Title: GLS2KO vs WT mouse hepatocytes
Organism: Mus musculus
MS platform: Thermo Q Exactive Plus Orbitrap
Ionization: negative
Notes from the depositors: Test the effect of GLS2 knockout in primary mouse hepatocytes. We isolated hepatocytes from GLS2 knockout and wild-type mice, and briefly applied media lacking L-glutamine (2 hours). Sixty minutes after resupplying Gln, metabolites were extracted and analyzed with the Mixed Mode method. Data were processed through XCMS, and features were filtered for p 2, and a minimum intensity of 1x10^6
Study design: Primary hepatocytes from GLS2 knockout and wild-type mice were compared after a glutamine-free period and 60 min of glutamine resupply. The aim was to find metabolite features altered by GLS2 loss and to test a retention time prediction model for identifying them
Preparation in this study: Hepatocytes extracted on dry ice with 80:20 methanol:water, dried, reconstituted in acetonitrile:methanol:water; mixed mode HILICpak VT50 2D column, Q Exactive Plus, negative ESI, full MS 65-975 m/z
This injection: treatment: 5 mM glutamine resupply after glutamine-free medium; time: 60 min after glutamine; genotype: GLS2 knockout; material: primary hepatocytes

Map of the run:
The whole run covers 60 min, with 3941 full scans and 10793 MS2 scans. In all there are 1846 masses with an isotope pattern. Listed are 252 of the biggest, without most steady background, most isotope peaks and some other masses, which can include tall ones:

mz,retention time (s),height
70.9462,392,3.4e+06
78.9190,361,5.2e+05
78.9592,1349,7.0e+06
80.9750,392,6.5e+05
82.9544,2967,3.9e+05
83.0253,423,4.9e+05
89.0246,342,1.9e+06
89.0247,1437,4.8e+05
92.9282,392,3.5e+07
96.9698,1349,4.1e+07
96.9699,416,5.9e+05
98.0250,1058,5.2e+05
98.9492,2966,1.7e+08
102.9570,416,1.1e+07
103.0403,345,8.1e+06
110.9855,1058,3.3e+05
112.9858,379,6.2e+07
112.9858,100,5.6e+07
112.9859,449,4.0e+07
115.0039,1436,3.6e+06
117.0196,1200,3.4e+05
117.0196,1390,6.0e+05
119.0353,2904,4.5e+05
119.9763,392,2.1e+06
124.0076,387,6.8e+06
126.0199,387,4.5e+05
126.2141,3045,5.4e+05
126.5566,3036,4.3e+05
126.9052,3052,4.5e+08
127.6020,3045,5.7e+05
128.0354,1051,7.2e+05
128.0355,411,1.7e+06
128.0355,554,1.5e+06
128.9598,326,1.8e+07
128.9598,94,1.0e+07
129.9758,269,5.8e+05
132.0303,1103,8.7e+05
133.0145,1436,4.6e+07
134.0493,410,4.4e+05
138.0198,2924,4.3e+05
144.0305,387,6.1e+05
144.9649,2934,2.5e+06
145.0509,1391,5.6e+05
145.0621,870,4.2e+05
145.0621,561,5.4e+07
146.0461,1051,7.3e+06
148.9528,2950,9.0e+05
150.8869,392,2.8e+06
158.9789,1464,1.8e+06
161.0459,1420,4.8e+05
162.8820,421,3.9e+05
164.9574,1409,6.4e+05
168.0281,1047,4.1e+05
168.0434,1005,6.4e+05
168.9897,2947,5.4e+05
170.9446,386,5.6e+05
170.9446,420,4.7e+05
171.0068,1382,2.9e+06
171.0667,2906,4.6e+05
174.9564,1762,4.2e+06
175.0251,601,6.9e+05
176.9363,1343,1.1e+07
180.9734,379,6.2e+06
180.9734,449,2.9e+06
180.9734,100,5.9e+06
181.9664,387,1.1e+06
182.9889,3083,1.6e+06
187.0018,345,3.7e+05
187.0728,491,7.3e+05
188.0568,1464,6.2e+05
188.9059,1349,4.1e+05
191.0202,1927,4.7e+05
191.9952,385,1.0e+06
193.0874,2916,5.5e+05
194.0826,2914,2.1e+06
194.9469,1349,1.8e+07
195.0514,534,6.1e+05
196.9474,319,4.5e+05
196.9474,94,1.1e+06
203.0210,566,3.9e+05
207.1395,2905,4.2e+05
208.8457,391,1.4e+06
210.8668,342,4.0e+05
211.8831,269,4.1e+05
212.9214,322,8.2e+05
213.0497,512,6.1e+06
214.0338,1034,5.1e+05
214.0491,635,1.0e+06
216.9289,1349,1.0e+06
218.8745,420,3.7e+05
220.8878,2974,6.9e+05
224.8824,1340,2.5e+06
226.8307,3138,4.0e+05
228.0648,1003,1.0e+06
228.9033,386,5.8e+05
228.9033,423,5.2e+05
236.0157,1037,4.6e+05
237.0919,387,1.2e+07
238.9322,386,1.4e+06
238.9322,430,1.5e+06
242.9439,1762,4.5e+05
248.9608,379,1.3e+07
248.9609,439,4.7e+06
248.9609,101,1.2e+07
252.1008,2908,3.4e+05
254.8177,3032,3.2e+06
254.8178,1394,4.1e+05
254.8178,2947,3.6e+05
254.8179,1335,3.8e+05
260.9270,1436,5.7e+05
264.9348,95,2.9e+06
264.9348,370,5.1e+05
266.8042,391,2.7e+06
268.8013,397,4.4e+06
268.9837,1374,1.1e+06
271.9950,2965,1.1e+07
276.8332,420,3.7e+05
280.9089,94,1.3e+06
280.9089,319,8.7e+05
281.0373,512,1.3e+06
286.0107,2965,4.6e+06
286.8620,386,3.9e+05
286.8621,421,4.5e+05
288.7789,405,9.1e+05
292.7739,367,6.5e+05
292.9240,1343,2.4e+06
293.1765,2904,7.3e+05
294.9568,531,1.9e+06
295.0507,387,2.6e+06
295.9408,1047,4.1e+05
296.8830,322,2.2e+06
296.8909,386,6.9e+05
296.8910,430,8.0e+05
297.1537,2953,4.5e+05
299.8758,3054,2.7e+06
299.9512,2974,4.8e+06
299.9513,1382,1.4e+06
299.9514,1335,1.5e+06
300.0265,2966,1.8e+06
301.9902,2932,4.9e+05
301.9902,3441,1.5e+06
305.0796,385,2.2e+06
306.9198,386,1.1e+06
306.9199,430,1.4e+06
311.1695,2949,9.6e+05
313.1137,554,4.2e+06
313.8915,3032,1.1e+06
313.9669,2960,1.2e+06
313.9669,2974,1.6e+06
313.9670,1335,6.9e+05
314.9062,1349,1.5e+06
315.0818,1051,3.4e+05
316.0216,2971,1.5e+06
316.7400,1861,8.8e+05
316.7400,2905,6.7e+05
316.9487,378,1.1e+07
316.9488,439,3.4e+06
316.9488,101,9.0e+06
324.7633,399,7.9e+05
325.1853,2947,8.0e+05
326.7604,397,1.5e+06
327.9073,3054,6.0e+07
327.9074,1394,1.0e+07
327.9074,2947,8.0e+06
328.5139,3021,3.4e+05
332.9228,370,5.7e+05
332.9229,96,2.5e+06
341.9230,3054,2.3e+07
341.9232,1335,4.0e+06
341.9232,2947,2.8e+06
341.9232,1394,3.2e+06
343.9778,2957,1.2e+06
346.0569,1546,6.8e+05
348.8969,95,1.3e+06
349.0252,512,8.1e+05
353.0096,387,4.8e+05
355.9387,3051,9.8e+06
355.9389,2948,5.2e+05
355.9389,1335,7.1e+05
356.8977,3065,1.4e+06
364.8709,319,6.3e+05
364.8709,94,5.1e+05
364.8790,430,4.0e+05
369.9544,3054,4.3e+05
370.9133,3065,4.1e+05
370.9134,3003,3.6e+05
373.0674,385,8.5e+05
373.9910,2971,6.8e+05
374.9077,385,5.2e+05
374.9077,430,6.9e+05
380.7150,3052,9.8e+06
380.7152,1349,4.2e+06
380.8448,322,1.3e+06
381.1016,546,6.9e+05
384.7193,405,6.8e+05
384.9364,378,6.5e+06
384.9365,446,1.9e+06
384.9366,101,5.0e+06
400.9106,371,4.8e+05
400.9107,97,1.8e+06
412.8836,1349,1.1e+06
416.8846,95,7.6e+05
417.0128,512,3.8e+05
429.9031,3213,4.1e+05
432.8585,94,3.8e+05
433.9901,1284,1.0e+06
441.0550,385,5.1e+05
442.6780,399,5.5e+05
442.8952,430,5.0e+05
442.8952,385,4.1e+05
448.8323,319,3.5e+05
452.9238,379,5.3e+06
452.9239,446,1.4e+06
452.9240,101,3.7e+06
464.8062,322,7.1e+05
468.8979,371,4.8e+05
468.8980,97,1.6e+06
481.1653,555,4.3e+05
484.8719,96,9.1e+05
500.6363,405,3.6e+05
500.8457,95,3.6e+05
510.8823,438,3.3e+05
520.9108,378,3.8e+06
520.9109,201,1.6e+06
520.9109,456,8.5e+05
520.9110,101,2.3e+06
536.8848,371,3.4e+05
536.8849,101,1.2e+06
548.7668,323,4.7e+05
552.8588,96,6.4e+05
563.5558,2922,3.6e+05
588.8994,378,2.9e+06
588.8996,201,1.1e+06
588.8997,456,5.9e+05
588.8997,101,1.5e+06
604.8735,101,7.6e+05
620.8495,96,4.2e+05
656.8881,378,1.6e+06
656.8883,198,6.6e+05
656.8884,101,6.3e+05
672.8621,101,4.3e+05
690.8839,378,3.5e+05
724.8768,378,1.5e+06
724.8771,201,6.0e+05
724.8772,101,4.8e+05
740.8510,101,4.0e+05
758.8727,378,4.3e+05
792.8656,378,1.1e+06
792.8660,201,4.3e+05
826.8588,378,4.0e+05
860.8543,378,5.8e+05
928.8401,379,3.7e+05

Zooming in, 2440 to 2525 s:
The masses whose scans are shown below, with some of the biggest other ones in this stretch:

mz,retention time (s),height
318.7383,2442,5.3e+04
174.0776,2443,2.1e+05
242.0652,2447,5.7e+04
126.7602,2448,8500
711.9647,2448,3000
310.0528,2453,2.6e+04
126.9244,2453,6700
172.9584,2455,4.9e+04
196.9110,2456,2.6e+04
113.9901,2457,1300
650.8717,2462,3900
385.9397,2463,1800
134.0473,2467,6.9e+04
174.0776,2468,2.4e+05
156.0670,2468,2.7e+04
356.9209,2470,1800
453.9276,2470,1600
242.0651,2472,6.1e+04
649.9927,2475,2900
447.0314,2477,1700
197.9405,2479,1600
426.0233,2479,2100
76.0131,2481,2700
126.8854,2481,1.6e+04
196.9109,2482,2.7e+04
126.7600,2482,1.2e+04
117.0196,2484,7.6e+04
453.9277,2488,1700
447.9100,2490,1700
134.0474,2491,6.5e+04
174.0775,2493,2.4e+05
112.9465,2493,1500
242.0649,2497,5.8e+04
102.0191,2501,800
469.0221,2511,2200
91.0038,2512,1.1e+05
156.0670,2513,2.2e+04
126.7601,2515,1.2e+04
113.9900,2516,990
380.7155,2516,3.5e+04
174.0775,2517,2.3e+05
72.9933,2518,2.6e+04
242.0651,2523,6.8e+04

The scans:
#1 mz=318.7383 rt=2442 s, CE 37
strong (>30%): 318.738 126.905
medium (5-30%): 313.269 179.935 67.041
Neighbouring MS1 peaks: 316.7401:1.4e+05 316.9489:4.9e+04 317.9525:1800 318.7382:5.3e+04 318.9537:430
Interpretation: Reads as inorganic or metal-containing ion.

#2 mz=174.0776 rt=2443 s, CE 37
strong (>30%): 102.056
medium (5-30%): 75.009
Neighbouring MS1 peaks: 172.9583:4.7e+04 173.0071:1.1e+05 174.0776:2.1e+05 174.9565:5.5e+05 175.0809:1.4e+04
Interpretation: Ion formula C7H12NO4-; adduct and structure open.
Annotated peaks:
- 75.009 C2H3O3-
- 102.056 C4H8NO2-

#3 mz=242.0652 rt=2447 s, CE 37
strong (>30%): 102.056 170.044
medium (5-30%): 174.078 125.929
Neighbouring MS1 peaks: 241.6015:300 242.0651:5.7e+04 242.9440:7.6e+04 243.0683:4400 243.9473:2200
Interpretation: Ion C8H13NNaO6-, likely [M-H+HCOONa]- of C7H13NO4; structure open. This ion alone may not settle the call.
Annotated peaks:
- 102.056 C4H8NO2-
- 170.044 C5H9NNaO4-
- 174.078 C7H12NO4-

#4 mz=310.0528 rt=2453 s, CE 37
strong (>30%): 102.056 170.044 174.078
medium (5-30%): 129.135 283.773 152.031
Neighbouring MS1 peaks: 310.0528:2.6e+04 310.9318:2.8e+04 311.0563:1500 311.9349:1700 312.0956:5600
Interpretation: Unassigned.

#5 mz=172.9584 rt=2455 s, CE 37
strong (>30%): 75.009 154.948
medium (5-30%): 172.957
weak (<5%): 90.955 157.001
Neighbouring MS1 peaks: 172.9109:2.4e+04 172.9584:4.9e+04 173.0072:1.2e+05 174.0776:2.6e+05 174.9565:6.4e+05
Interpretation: Precursor loses H2O to 154.948. The spectrum may be mixed.

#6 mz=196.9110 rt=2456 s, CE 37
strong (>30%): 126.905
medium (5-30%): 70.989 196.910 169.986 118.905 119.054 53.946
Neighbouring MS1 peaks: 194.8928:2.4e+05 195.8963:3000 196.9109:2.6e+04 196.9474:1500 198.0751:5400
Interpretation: Reads as inorganic or metal-containing ion.

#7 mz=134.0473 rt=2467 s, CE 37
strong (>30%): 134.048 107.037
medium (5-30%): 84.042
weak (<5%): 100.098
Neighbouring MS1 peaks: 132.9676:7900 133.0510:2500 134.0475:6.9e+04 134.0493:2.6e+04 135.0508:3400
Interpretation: Ion C5H4N5-, likely [M-H]- of C5H5N5; structure open.
Annotated peaks:
- 107.037 C4H3N4-
- 134.048 C5H4N5- (precursor)
Chance of each structure for C5H5N5 [M-H]-:
- Adenine, Nc1nc[nH]c2ncnc1-2: 0.48
- 1H-Pyrazolo[3,4-d]pyrimidin-4-amine, Nc1ncnc2[nH]ncc12: 0.03
- something else: 0.49

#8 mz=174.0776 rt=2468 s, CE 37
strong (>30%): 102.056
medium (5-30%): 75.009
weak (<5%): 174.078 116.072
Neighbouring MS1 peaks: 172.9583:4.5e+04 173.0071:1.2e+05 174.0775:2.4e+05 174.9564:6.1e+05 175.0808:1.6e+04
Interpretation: Ion C7H12NO4-, likely [M-H]- of C7H13NO4; structure open. Class: Carboxylic acids and derivatives.
Annotated peaks:
- 75.009 C2H3O3-
- 102.056 C4H8NO2-
- 174.078 C7H12NO4- (precursor)

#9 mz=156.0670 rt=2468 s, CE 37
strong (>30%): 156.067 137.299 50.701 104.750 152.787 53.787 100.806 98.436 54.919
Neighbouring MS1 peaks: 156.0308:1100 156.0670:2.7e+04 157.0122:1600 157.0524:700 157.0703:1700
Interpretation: Ion formula C7H10NO3-; adduct and structure open. This ion alone may not settle the call. Much of the strong signal is not assigned to this ion.

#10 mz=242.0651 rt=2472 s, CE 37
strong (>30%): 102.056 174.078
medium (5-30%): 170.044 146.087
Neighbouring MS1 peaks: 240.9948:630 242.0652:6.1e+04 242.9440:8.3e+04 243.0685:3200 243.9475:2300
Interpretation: Ion C8H13NNaO6-, likely [M-H+HCOONa]- of C7H13NO4; structure open. Class: Carboxylic acids and derivatives. This ion alone may not settle the call.
Annotated peaks:
- 102.056 C4H8NO2-
- 170.044 C5H9NNaO4-
- 174.078 C7H12NO4-

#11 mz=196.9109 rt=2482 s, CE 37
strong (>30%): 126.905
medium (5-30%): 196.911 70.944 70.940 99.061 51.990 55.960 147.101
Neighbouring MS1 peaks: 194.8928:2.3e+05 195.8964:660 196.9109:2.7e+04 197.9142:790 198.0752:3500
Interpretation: Reads as inorganic or metal-containing ion.

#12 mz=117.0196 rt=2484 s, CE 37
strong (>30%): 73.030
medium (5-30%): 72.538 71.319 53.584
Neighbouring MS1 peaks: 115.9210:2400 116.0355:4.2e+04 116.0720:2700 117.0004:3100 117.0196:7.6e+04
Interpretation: Ion C4H5O4-, likely [M-H]- of C4H6O4; structure open. A better scan would help confirm this.
Annotated peaks:
- 73.030 C3H5O2-
Chance of each structure for C4H6O4 [M-H]-:
- Succinic acid, O=C(O)CCC(=O)O: 0.37
- Methylmalonic acid, CC(C(=O)O)C(=O)O: 0.06
- something else: 0.57

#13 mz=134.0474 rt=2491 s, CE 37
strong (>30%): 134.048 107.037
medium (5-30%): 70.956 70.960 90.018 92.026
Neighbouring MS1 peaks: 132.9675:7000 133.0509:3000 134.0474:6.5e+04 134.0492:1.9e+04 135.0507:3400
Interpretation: Ion C5H4N5-, likely [M-H]- of C5H5N5; structure open.
Annotated peaks:
- 92.026 C4H2N3-
- 107.037 C4H3N4-
- 134.048 C5H4N5- (precursor)

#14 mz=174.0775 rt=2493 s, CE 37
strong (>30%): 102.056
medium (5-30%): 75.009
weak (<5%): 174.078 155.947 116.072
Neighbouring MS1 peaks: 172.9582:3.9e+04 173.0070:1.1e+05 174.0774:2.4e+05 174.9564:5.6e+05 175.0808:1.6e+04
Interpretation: Ion C7H12NO4-, likely [M-H]- of C7H13NO4; structure open.
Annotated peaks:
- 75.009 C2H3O3-
- 102.056 C4H8NO2-
- 174.078 C7H12NO4- (precursor)

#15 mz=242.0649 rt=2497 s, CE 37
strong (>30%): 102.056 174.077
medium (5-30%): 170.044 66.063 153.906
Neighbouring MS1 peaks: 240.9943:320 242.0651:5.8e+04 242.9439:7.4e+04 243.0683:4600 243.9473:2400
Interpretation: Ion C8H13NNaO6-, likely [M-H+HCOONa]- of C7H13NO4; structure open. This ion alone may not settle the call.
Annotated peaks:
- 102.056 C4H8NO2-
- 170.044 C5H9NNaO4-
- 174.077 C7H12NO4-

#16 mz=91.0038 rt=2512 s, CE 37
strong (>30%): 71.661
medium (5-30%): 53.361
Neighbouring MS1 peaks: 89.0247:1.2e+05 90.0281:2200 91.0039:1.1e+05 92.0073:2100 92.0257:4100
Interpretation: Ion formula probably C2H3O4-. This ion alone may not settle the call. Much of the strong signal is not assigned to this ion.

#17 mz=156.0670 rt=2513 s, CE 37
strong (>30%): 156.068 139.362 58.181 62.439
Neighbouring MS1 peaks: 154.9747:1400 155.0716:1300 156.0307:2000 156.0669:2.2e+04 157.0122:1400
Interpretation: Ion formula C7H10NO3-; adduct and structure open. This ion alone may not settle the call. Much of the strong signal is not assigned to this ion.

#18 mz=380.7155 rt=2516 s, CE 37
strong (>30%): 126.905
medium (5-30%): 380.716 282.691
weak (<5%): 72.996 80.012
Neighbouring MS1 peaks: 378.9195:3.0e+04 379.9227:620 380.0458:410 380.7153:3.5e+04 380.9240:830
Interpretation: Reads as inorganic or metal-containing ion.

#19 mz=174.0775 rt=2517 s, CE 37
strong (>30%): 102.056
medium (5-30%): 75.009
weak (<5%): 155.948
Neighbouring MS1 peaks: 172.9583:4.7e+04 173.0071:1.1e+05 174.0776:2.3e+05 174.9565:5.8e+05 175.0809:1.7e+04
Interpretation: Ion C7H12NO4-, likely [M-H]- of C7H13NO4; structure open. Class: Carboxylic acids and derivatives.
Annotated peaks:
- 75.009 C2H3O3-
- 102.056 C4H8NO2-

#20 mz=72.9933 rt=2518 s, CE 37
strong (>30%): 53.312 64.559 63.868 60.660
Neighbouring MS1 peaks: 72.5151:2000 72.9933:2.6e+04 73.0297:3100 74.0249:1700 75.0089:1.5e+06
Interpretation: Ion formula probably C2HO3-. A better scan would help confirm this. Much of the strong signal is not assigned to this ion.

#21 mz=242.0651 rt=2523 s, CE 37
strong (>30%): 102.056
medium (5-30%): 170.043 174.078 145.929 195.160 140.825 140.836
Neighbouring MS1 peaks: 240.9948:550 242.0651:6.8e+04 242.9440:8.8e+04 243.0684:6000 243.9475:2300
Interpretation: Ion C8H13NNaO6-, likely [M-H+HCOONa]- of C7H13NO4; structure open. This ion alone may not settle the call.
Annotated peaks:
- 102.056 C4H8NO2-
- 170.043 C5H9NNaO4-
- 174.078 C7H12NO4-

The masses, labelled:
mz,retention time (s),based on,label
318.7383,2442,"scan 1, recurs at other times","probably an inorganic or metal-containing ion (perhaps background, or a peak's tail)"
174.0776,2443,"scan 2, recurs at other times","C7H12NO4- (perhaps background, or a peak's tail)"
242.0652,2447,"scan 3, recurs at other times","probably C7H13NO4 [M-H+HCOONa]- (perhaps background, or a peak's tail)"
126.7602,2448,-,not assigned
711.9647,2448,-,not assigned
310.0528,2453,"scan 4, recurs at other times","not assigned (perhaps background, or a peak's tail)"
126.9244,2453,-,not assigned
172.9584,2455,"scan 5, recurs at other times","not assigned (perhaps background, or a peak's tail)"
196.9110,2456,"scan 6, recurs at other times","probably an inorganic or metal-containing ion (perhaps background, or a peak's tail)"
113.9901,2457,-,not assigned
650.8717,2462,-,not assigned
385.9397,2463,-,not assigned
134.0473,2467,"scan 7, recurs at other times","probably C5H5N5 [M-H]- (perhaps background, or a peak's tail)"
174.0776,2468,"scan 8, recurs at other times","probably C7H13NO4 [M-H]- (perhaps background, or a peak's tail)"
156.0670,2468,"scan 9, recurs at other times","probably C7H10NO3- (the spectrum may be mixed) (perhaps background, or a peak's tail)"
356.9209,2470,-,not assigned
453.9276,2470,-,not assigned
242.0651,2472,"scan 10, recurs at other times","probably C7H13NO4 [M-H+HCOONa]- (perhaps background, or a peak's tail)"
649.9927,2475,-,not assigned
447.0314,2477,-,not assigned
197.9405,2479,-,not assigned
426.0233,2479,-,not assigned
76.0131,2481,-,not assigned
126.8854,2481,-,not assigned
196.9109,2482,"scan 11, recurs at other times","probably an inorganic or metal-containing ion (perhaps background, or a peak's tail)"
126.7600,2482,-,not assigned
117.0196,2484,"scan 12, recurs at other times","probably C4H6O4 [M-H]- (perhaps background, or a peak's tail)"
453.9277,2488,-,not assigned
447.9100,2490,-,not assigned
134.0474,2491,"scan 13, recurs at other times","probably C5H5N5 [M-H]- (perhaps background, or a peak's tail)"
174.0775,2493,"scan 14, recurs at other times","probably C7H13NO4 [M-H]- (perhaps background, or a peak's tail)"
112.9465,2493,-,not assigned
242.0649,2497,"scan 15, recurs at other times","probably C7H13NO4 [M-H+HCOONa]- (perhaps background, or a peak's tail)"
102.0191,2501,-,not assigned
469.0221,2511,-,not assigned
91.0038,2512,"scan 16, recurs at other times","tentatively C2H3O4- (the spectrum may be mixed) (perhaps background, or a peak's tail)"
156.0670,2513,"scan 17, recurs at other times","probably C7H10NO3- (the spectrum may be mixed) (perhaps background, or a peak's tail)"
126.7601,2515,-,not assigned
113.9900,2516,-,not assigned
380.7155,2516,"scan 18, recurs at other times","probably an inorganic or metal-containing ion (perhaps background, or a peak's tail)"
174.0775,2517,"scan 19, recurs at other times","probably C7H13NO4 [M-H]- (perhaps background, or a peak's tail)"
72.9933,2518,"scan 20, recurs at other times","tentatively C2HO3- (the spectrum may be mixed) (perhaps background, or a peak's tail)"
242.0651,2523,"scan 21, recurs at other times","probably C7H13NO4 [M-H+HCOONa]- (perhaps background, or a peak's tail)"